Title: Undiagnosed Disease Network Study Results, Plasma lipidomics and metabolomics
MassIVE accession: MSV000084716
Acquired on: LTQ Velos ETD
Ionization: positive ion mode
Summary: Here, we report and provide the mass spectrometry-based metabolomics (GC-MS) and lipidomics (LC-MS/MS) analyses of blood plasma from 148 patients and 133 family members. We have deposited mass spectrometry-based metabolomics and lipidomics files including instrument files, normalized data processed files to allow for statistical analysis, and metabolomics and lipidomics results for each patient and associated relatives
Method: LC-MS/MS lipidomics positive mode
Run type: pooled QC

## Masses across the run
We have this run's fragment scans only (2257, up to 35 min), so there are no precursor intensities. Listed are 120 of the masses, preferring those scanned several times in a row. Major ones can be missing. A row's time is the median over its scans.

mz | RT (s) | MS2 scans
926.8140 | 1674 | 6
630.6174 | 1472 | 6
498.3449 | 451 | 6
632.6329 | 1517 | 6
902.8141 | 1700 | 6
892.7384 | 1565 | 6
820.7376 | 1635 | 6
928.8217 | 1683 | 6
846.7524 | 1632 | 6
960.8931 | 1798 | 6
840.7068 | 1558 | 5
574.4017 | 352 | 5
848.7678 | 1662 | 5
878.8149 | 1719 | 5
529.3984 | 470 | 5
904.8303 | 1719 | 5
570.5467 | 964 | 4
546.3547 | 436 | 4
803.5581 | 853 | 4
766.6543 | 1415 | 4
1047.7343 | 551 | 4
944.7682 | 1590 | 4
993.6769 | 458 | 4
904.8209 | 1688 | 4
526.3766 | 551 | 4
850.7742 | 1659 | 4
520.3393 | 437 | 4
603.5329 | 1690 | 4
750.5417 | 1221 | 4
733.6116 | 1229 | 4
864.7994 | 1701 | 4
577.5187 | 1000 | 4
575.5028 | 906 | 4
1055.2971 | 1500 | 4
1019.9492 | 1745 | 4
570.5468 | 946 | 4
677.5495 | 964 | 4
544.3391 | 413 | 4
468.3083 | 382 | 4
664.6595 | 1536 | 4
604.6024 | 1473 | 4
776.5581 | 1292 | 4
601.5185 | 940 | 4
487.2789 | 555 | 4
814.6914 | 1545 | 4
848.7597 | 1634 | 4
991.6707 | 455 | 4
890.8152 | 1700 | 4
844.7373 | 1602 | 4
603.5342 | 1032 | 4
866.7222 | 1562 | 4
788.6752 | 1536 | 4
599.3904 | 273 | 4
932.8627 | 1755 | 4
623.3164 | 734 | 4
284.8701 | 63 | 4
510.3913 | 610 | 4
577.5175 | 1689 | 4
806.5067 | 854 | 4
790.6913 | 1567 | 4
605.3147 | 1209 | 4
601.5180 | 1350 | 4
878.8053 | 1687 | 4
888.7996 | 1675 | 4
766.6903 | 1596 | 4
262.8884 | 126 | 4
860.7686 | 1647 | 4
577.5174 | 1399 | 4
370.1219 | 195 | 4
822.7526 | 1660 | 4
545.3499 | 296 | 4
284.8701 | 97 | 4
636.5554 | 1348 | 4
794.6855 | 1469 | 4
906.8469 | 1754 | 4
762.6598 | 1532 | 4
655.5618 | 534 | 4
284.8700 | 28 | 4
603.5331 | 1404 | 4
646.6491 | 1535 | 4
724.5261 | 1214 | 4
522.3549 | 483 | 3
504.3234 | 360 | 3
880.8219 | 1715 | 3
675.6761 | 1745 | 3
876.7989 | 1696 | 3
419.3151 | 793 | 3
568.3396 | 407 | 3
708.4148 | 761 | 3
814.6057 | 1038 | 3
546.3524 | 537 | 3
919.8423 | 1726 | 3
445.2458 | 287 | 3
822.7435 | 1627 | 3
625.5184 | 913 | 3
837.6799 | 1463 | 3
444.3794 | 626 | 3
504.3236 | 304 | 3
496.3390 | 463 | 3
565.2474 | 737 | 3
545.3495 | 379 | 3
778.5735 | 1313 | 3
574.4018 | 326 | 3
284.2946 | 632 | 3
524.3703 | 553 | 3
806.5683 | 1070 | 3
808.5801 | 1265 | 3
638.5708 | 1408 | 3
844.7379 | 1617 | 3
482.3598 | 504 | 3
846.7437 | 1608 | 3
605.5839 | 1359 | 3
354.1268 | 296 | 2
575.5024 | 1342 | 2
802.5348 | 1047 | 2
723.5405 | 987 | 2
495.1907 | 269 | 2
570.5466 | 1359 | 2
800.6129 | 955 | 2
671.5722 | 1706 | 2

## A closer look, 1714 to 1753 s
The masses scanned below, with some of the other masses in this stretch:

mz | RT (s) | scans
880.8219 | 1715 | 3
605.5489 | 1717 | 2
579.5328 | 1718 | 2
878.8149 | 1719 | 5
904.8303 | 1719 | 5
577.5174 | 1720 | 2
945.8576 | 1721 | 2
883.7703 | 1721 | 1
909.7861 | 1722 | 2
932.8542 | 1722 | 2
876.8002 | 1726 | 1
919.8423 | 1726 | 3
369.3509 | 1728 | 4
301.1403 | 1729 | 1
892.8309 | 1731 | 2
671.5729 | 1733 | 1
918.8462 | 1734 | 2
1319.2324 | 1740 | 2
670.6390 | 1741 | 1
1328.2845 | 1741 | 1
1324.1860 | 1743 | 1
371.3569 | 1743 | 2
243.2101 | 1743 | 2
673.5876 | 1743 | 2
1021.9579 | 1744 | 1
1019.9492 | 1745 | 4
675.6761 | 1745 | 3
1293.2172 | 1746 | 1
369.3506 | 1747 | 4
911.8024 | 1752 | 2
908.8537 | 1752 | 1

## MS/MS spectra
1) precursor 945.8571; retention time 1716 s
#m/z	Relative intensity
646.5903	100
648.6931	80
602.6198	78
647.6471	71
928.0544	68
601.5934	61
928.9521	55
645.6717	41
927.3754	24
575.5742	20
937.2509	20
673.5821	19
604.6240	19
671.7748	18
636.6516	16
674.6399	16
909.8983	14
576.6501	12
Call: Best ion formula, uncertain: C59H113N2O6+. Another ion of the same compound would help confirm this.

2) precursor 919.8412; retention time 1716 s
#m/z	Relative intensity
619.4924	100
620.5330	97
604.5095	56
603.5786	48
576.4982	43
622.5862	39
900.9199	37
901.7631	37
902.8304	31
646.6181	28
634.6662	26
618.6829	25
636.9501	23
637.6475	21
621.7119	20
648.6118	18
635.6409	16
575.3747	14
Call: Best ion formula, uncertain: C57H111N2O6+. Another ion of the same compound would help confirm this.

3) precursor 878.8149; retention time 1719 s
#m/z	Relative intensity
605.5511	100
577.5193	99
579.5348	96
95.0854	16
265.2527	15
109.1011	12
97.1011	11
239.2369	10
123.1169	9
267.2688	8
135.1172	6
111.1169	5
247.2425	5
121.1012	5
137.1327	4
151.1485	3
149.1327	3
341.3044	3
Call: Level 3: TG 52:1 | C55H104O6 | [M+NH4]+.
Peak assignments: m/z 605.5511 C39H73O4+ | m/z 579.5348 C37H71O4+ | m/z 577.5193 C37H69O4+ | m/z 267.2688 C18H35O+ | m/z 265.2527 C18H33O+ | m/z 247.2425 C18H31+ | m/z 239.2369 C16H31O+ | m/z 135.1172 C10H15+ | m/z 123.1169 C9H15+ | m/z 121.1012 C9H13+ | m/z 111.1169 C8H15+ | m/z 109.1011 C8H13+ | m/z 97.1011 C7H13+ | m/z 95.0854 C7H11+

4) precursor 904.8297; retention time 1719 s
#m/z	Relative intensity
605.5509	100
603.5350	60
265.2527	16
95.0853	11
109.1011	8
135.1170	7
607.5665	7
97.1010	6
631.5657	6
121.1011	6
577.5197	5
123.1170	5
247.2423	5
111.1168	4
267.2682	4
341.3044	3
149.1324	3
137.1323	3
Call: triacylglycerol; TG 54:2; C57H106O6; [M+NH4]+.
Peak assignments: m/z 631.5657 C41H75O4+ | m/z 607.5665 C39H75O4+ | m/z 605.5509 C39H73O4+ | m/z 603.5350 C39H71O4+ | m/z 577.5197 C37H69O4+ | m/z 265.2527 C18H33O+ | m/z 247.2423 C18H31+ | m/z 135.1170 C10H15+ | m/z 123.1170 C9H15+ | m/z 121.1011 C9H13+ | m/z 111.1168 C8H15+ | m/z 109.1011 C8H13+ | m/z 97.1010 C7H13+ | m/z 95.0853 C7H11+

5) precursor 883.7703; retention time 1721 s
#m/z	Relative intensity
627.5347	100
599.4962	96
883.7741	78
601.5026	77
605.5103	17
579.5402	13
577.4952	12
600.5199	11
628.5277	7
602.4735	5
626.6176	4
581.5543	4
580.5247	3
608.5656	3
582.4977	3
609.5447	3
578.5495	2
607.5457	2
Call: Elutes with scan 3, and together they fit one molecule, C55H104O6, as [M+NH4]+ there and [M+Na]+ here. So this ion is probably C55H104NaO6+.

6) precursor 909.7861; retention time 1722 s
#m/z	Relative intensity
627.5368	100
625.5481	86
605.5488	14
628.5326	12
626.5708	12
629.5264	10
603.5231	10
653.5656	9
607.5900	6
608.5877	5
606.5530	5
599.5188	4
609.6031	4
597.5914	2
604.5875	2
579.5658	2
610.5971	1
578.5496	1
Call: Comes out with scan 4, and together they fit one molecule, C57H106O6, as [M+NH4]+ there and [M+Na]+ here. So this ion is probably C57H106NaO6+.

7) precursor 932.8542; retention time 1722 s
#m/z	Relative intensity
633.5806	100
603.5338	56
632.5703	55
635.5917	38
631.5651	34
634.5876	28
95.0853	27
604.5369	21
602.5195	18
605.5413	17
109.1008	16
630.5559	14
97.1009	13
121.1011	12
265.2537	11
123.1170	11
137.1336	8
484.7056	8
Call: Best ion formula, uncertain: C59H112NO6+.

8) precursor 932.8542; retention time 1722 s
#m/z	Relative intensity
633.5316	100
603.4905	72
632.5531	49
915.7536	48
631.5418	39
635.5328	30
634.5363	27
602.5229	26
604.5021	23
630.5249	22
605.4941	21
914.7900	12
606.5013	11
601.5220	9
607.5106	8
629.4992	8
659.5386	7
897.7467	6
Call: Composition C59H112NO6+; not identified further. The selected precursor is its M+2 isotope peak.

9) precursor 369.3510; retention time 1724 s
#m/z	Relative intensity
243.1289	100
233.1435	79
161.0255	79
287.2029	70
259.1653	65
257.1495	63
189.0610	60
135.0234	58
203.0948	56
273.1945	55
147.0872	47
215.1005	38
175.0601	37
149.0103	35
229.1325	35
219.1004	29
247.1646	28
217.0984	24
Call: Composition C27H45+; not identified further. This scan alone may not settle the call. Some main peaks are unassigned, so the spectrum may be mixed.

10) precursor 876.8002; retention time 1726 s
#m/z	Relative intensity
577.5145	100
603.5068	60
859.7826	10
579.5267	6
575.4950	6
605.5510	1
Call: Composition C55H106NO6+; not identified further.

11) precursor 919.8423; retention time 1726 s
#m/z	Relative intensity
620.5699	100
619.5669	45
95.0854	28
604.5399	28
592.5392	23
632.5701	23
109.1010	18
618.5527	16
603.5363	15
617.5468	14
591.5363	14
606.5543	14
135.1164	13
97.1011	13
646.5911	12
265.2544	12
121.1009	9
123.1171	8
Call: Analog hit: TG 53:2 | [M+NH4]+ | delta +29.0265 | +CH3N. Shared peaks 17, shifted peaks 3. Ion C57H111N2O6+, neutral C57H107NO6. The formula is firmer than the structure.
Peak assignments: m/z 619.5669 C40H75O4+ | m/z 617.5468 C35H73N2O6+ | m/z 603.5363 C39H71O4+ | m/z 591.5363 C38H71O4+ | m/z 135.1164 C10H15+ | m/z 123.1171 C9H15+ | m/z 121.1009 C9H13+ | m/z 109.1010 C8H13+ | m/z 97.1011 C7H13+ | m/z 95.0854 C7H11+

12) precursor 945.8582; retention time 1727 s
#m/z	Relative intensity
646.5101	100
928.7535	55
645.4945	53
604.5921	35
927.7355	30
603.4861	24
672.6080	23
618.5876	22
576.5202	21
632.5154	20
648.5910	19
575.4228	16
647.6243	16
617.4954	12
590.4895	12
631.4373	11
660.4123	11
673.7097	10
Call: Composition C59H113N2O6+; not identified further. Another ion of the same compound would help confirm this. Some main peaks are unassigned, so the spectrum may be mixed.

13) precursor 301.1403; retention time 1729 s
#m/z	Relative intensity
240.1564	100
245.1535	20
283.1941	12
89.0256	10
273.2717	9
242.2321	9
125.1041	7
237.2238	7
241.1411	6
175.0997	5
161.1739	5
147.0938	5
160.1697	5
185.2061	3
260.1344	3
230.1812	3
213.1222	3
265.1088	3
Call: Best ion formula, uncertain: C16H22NaO4+. This scan alone may not settle the call. Some main peaks are unassigned, so the spectrum may be mixed.

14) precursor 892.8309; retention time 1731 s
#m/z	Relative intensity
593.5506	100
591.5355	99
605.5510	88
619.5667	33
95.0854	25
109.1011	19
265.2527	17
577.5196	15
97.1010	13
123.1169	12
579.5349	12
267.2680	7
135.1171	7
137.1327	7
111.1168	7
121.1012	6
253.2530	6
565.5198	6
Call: [M+NH4]+ of TG 53:1, C56H106O6 (rule-based lipid annotation). Sum composition; the individual chains are not resolved.
Peak assignments: m/z 619.5667 C40H75O4+ | m/z 605.5510 C39H73O4+ | m/z 593.5506 C38H73O4+ | m/z 591.5355 C38H71O4+ | m/z 579.5349 C37H71O4+ | m/z 577.5196 C37H69O4+ | m/z 565.5198 C36H69O4+ | m/z 267.2680 C18H35O+ | m/z 265.2527 C18H33O+ | m/z 253.2530 C17H33O+ | m/z 137.1327 C10H17+ | m/z 135.1171 C10H15+ | m/z 123.1169 C9H15+ | m/z 121.1012 C9H13+ | m/z 111.1168 C8H15+ | m/z 109.1011 C8H13+ | m/z 97.1010 C7H13+ | m/z 95.0854 C7H11+

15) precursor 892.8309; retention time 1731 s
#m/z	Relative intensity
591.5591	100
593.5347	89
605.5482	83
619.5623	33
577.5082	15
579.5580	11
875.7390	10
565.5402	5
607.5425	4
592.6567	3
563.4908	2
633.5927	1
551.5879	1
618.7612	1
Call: Composition C56H110NO6+; not identified further. Class: Glycerolipids.
Peak assignments: m/z 605.5482 C39H73O4+ | m/z 577.5082 C36H67NO4+•

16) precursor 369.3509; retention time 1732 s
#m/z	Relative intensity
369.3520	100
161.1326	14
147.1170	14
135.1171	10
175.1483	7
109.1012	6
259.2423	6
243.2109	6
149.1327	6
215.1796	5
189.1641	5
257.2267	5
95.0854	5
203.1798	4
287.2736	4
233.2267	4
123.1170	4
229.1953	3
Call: Composition C27H45+; not identified further.
Peak assignments: m/z 369.3520 C27H45+ precursor | m/z 287.2736 C21H35+ (loss of C6H10) | m/z 259.2423 C19H31+ (loss of C8H14) | m/z 257.2267 C19H29+ (loss of C8H16) | m/z 243.2109 C18H27+ (loss of C9H18) | m/z 233.2267 C17H29+ (loss of C10H16) | m/z 229.1953 C17H25+ (loss of C10H20) | m/z 215.1796 C16H23+ (loss of C11H22) | m/z 203.1798 C15H23+ (loss of C12H22) | m/z 189.1641 C14H21+ (loss of C13H24) | m/z 175.1483 C13H19+ (loss of C14H26) | m/z 161.1326 C12H17+ | m/z 149.1327 C11H17+ | m/z 147.1170 C11H15+ | m/z 135.1171 C10H15+ | m/z 123.1170 C9H15+ | m/z 109.1012 C8H13+ | m/z 95.0854 C7H11+

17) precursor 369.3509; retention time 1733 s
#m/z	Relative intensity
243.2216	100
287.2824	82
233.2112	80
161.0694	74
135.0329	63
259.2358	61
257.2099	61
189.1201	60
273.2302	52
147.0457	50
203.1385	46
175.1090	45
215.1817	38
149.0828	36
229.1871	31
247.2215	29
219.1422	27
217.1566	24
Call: Composition C27H45+; not identified further. This scan alone may not settle the call. Some main peaks are unassigned, so the spectrum may be mixed.

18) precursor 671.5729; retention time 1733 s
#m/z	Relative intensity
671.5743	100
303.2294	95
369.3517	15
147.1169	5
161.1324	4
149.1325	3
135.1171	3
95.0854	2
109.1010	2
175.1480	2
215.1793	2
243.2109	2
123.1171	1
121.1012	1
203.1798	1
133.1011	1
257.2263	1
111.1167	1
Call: Tentatively the lipid CE 18:2 (C45H76O2, [M+Na]+).
Peak assignments: m/z 671.5743 C45H76NaO2+ precursor | m/z 369.3517 C27H45+ | m/z 303.2294 C18H32NaO2+ | m/z 161.1324 C12H17+ | m/z 147.1169 C11H15+

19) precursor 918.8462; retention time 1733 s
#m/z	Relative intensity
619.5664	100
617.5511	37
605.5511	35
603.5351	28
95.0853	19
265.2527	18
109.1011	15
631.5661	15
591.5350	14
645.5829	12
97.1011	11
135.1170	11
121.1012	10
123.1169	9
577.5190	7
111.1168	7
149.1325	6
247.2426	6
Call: triacylglycerol; TG 55:2; C58H108O6; [M+NH4]+.
Peak assignments: m/z 645.5829 C42H77O4+ | m/z 631.5661 C41H75O4+ | m/z 619.5664 C40H75O4+ | m/z 617.5511 C40H73O4+ | m/z 605.5511 C39H73O4+ | m/z 603.5351 C39H71O4+ | m/z 591.5350 C38H71O4+ | m/z 577.5190 C37H69O4+ | m/z 265.2527 C18H33O+ | m/z 247.2426 C18H31+ | m/z 149.1325 C11H17+ | m/z 135.1170 C10H15+ | m/z 123.1169 C9H15+ | m/z 121.1012 C9H13+ | m/z 111.1168 C8H15+ | m/z 109.1011 C8H13+ | m/z 97.1011 C7H13+ | m/z 95.0853 C7H11+

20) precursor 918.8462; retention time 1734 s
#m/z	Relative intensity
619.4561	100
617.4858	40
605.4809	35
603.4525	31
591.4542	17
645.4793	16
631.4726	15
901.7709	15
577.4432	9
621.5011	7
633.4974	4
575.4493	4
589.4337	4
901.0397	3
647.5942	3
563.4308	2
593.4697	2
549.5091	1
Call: Best ion formula, uncertain: C58H112NO6+. This scan alone may not settle the call. Some main peaks are unassigned, so the spectrum may be mixed.

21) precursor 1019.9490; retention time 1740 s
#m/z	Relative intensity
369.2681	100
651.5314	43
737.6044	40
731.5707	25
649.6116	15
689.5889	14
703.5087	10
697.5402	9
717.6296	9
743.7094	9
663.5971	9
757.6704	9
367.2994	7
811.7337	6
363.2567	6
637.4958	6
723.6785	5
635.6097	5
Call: Best ion formula, uncertain: C72H123O2+. This scan alone may not settle the call. Some main peaks are unassigned, so the spectrum may be mixed.

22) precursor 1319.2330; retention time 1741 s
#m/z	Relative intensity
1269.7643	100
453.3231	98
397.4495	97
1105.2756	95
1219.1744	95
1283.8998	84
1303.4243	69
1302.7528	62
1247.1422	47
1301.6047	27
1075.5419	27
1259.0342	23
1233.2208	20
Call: Best ion formula, uncertain: C90H160NO4+. Another ion of the same compound would help confirm this. Some main peaks are unassigned, so the spectrum may be mixed.

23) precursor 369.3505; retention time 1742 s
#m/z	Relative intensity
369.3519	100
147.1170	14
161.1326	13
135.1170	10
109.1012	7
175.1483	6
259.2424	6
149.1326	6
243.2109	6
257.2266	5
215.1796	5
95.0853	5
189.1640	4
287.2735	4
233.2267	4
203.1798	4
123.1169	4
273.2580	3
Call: Composition C27H45+; not identified further. Class: Steroids and steroid derivatives.
Peak assignments: m/z 369.3519 C27H45+ precursor | m/z 287.2735 C21H35+ (loss of C6H10) | m/z 273.2580 C20H33+ (loss of C7H12) | m/z 259.2424 C19H31+ (loss of C8H14) | m/z 257.2266 C19H29+ (loss of C8H16) | m/z 243.2109 C18H27+ (loss of C9H18) | m/z 233.2267 C17H29+ (loss of C10H16) | m/z 215.1796 C16H23+ (loss of C11H22) | m/z 203.1798 C15H23+ (loss of C12H22) | m/z 189.1640 C14H21+ (loss of C13H24) | m/z 175.1483 C13H19+ (loss of C14H26) | m/z 161.1326 C12H17+ | m/z 149.1326 C11H17+ | m/z 147.1170 C11H15+ | m/z 135.1170 C10H15+ | m/z 123.1169 C9H15+ | m/z 109.1012 C8H13+ | m/z 95.0853 C7H11+

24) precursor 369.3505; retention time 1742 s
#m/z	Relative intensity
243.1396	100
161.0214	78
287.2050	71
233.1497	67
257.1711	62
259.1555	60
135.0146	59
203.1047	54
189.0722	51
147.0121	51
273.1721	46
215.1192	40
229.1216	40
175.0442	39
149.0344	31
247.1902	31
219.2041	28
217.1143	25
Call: Composition C27H45+; not identified further. This scan alone may not settle the call. Some main peaks are unassigned, so the spectrum may be mixed.

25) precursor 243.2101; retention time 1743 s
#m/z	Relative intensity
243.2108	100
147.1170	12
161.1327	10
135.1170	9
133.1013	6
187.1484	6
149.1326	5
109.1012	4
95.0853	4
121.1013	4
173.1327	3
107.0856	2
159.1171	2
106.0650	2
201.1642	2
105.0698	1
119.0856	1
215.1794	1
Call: Composition C18H27+; not identified further.
Peak assignments: m/z 243.2108 C18H27+ precursor | m/z 215.1794 C16H23+ (loss of C2H4) | m/z 201.1642 C15H21+ (loss of C3H6) | m/z 187.1484 C14H19+ (loss of C4H8) | m/z 173.1327 C13H17+ (loss of C5H10) | m/z 161.1327 C12H17+ (loss of C6H10) | m/z 159.1171 C12H15+ (loss of C6H12) | m/z 149.1326 C11H17+ (loss of C7H10) | m/z 147.1170 C11H15+ (loss of C7H12) | m/z 135.1170 C10H15+ (loss of C8H12) | m/z 133.1013 C10H13+ (loss of C8H14) | m/z 121.1013 C9H13+ (loss of C9H14) | m/z 119.0856 C9H11+ (loss of C9H16) | m/z 109.1012 C8H13+ (loss of C10H14) | m/z 107.0856 C8H11+ (loss of C10H16) | m/z 105.0698 C8H9+ (loss of C10H18) | m/z 95.0853 C7H11+ (loss of C11H16)

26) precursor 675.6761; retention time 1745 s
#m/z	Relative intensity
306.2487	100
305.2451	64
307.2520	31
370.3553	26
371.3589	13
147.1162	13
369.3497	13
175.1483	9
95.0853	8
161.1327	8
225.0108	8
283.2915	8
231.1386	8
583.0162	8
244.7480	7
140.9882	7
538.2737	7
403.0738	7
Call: By mass alone: 161.1327 C12H17+, 95.0853 C7H11+. No formula scored well. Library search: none.

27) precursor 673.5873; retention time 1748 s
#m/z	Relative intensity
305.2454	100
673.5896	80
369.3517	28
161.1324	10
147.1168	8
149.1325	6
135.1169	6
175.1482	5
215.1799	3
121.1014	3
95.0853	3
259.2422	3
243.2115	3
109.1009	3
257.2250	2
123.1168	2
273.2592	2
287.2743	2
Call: Likely formula C45H78O2 ([M+Na]+, ion C45H78NaO2+).
Peak assignments: m/z 673.5896 C45H78NaO2+ precursor | m/z 369.3517 C27H45+ | m/z 305.2454 C18H34NaO2+ | m/z 175.1482 C13H19+ | m/z 161.1324 C12H17+ | m/z 149.1325 C11H17+ | m/z 147.1168 C11H15+ | m/z 135.1169 C10H15+

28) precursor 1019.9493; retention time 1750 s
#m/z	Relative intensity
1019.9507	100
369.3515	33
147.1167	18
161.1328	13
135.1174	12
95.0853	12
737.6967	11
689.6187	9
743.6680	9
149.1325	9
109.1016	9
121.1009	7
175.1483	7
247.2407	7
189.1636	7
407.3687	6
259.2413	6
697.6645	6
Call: [M+H]+ of C72H122O2; a weak lead is CC(C)CCCC(C)C1CCC2C3CC=C4CC(CCCCCCCCC=CCCCCCCCC(=O)OC5CCC6(C)C(=CCC7C6CCC6(C)C(C(C)CCCC(C)C)CCC76)C5)CCC4(C)C3CCC12C or something close to it.
Peak assignments: m/z 1019.9507 C72H123O2+ precursor | m/z 743.6680 C52H87O2+ | m/z 737.6967 C54H89+ | m/z 697.6645 C51H85+ | m/z 407.3687 C30H47+ | m/z 369.3515 C27H45+ | m/z 259.2413 C19H31+ | m/z 189.1636 C14H21+ | m/z 175.1483 C13H19+ | m/z 161.1328 C12H17+ | m/z 149.1325 C11H17+ | m/z 147.1167 C11H15+ | m/z 135.1174 C10H15+ | m/z 121.1009 C9H13+ | m/z 109.1016 C8H13+ | m/z 95.0853 C7H11+
Chance of each structure for C72H122O2 [M+H]+: CC(C)CCCC(C)C1CCC2C3CC=C4CC(CCCCCCCCC=CCCCCCCCC(=O)OC5CCC6(C)C(=CCC7C6CCC6(C)C(C(C)CCCC(C)C)CCC76)C5)CCC4(C)C3CCC12C: 0.40 | not listed: 0.60

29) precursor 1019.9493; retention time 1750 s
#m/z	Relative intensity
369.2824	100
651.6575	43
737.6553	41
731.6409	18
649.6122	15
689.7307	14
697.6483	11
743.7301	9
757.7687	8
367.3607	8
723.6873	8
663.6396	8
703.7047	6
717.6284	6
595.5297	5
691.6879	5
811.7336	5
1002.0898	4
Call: Best ion formula, uncertain: C72H123O2+. This scan alone may not settle the call.

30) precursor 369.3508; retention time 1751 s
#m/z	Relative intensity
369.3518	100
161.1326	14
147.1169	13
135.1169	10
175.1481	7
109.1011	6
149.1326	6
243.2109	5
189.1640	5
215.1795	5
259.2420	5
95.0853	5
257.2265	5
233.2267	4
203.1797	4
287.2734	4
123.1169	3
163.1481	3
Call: Composition C27H45+; not identified further. Class: Steroids and steroid derivatives. Possibly formed in the source.
Peak assignments: m/z 369.3518 C27H45+ precursor | m/z 287.2734 C21H35+ (loss of C6H10) | m/z 259.2420 C19H31+ (loss of C8H14) | m/z 257.2265 C19H29+ (loss of C8H16) | m/z 243.2109 C18H27+ (loss of C9H18) | m/z 233.2267 C17H29+ (loss of C10H16) | m/z 215.1795 C16H23+ (loss of C11H22) | m/z 203.1797 C15H23+ (loss of C12H22) | m/z 189.1640 C14H21+ (loss of C13H24) | m/z 175.1481 C13H19+ (loss of C14H26) | m/z 163.1481 C12H19+ | m/z 161.1326 C12H17+ | m/z 149.1326 C11H17+ | m/z 147.1169 C11H15+ | m/z 135.1169 C10H15+ | m/z 123.1169 C9H15+ | m/z 109.1011 C8H13+ | m/z 95.0853 C7H11+

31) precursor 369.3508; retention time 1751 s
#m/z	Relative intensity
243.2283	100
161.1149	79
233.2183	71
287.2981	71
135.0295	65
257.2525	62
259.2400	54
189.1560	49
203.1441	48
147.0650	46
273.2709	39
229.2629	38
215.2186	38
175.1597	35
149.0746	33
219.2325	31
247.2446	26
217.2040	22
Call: Composition C27H45+; not identified further. This scan alone may not settle the call. Some main peaks are unassigned, so the spectrum may be mixed.

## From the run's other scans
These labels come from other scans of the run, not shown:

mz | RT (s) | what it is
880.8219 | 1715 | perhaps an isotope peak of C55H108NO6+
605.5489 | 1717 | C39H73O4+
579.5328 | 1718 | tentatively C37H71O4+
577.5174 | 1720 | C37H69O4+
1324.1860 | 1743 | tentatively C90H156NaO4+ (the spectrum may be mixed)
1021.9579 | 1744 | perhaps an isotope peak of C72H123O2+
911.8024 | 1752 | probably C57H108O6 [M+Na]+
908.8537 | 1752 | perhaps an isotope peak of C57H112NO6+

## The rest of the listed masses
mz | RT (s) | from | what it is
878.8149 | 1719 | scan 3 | TG 52:1, C55H104O6 [M+NH4]+
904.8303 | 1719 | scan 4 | TG 54:2, C57H106O6 [M+NH4]+
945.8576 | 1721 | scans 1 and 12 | tentatively C59H113N2O6+
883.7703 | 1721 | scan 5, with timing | probably [M+Na]+ of the molecule that gives 878.8149 (TG 52:1)
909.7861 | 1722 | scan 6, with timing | probably [M+Na]+ of the molecule that gives 904.8303 (TG 54:2)
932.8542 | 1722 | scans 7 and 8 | perhaps an isotope peak of C59H112NO6+
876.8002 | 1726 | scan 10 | probably C55H106NO6+
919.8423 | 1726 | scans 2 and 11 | probably C57H107NO6 [M+NH4]+
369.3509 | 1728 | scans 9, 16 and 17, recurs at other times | probably C27H45+ (the spectrum may be mixed) (perhaps background, or a peak's tail)
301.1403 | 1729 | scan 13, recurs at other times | tentatively C16H22NaO4+ (the spectrum may be mixed) (perhaps background, or a peak's tail)
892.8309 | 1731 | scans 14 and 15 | TG 53:1, C56H106O6 [M+NH4]+
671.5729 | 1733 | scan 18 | tentatively CE 18:2, C45H76O2 [M+Na]+
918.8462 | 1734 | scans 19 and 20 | TG 55:2, C58H108O6 [M+NH4]+
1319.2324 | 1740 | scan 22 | tentatively C90H160NO4+ (the spectrum may be mixed)
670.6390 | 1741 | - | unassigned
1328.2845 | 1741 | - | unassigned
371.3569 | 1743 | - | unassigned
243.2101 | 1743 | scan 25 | C18H27+
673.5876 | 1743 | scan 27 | probably C45H78O2 [M+Na]+
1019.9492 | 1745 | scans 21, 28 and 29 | tentatively CC(C)CCCC(C)C1CCC2C3CC=C4CC(CCCCCCCCC=CCCCCCCCC(=O)OC5CCC6(C)C(=CCC7C6CCC6(C)C(C(C)CCCC(C)C)CCC76)C5)CCC4(C)C3CCC12C or an isomer, C72H122O2 [M+H]+
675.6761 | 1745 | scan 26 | unassigned
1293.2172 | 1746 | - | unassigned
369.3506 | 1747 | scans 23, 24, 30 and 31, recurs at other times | C27H45+ (perhaps background, or a peak's tail)

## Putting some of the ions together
- At 1719 s, 2 masses probably come from one molecule, TG 52:1 (C55H104O6): 878.8149 [M+NH4]+ and 883.7703 [M+Na]+.
- At 1719 s, 2 masses probably come from one molecule, TG 54:2 (C57H106O6): 904.8303 [M+NH4]+ and 909.7861 [M+Na]+.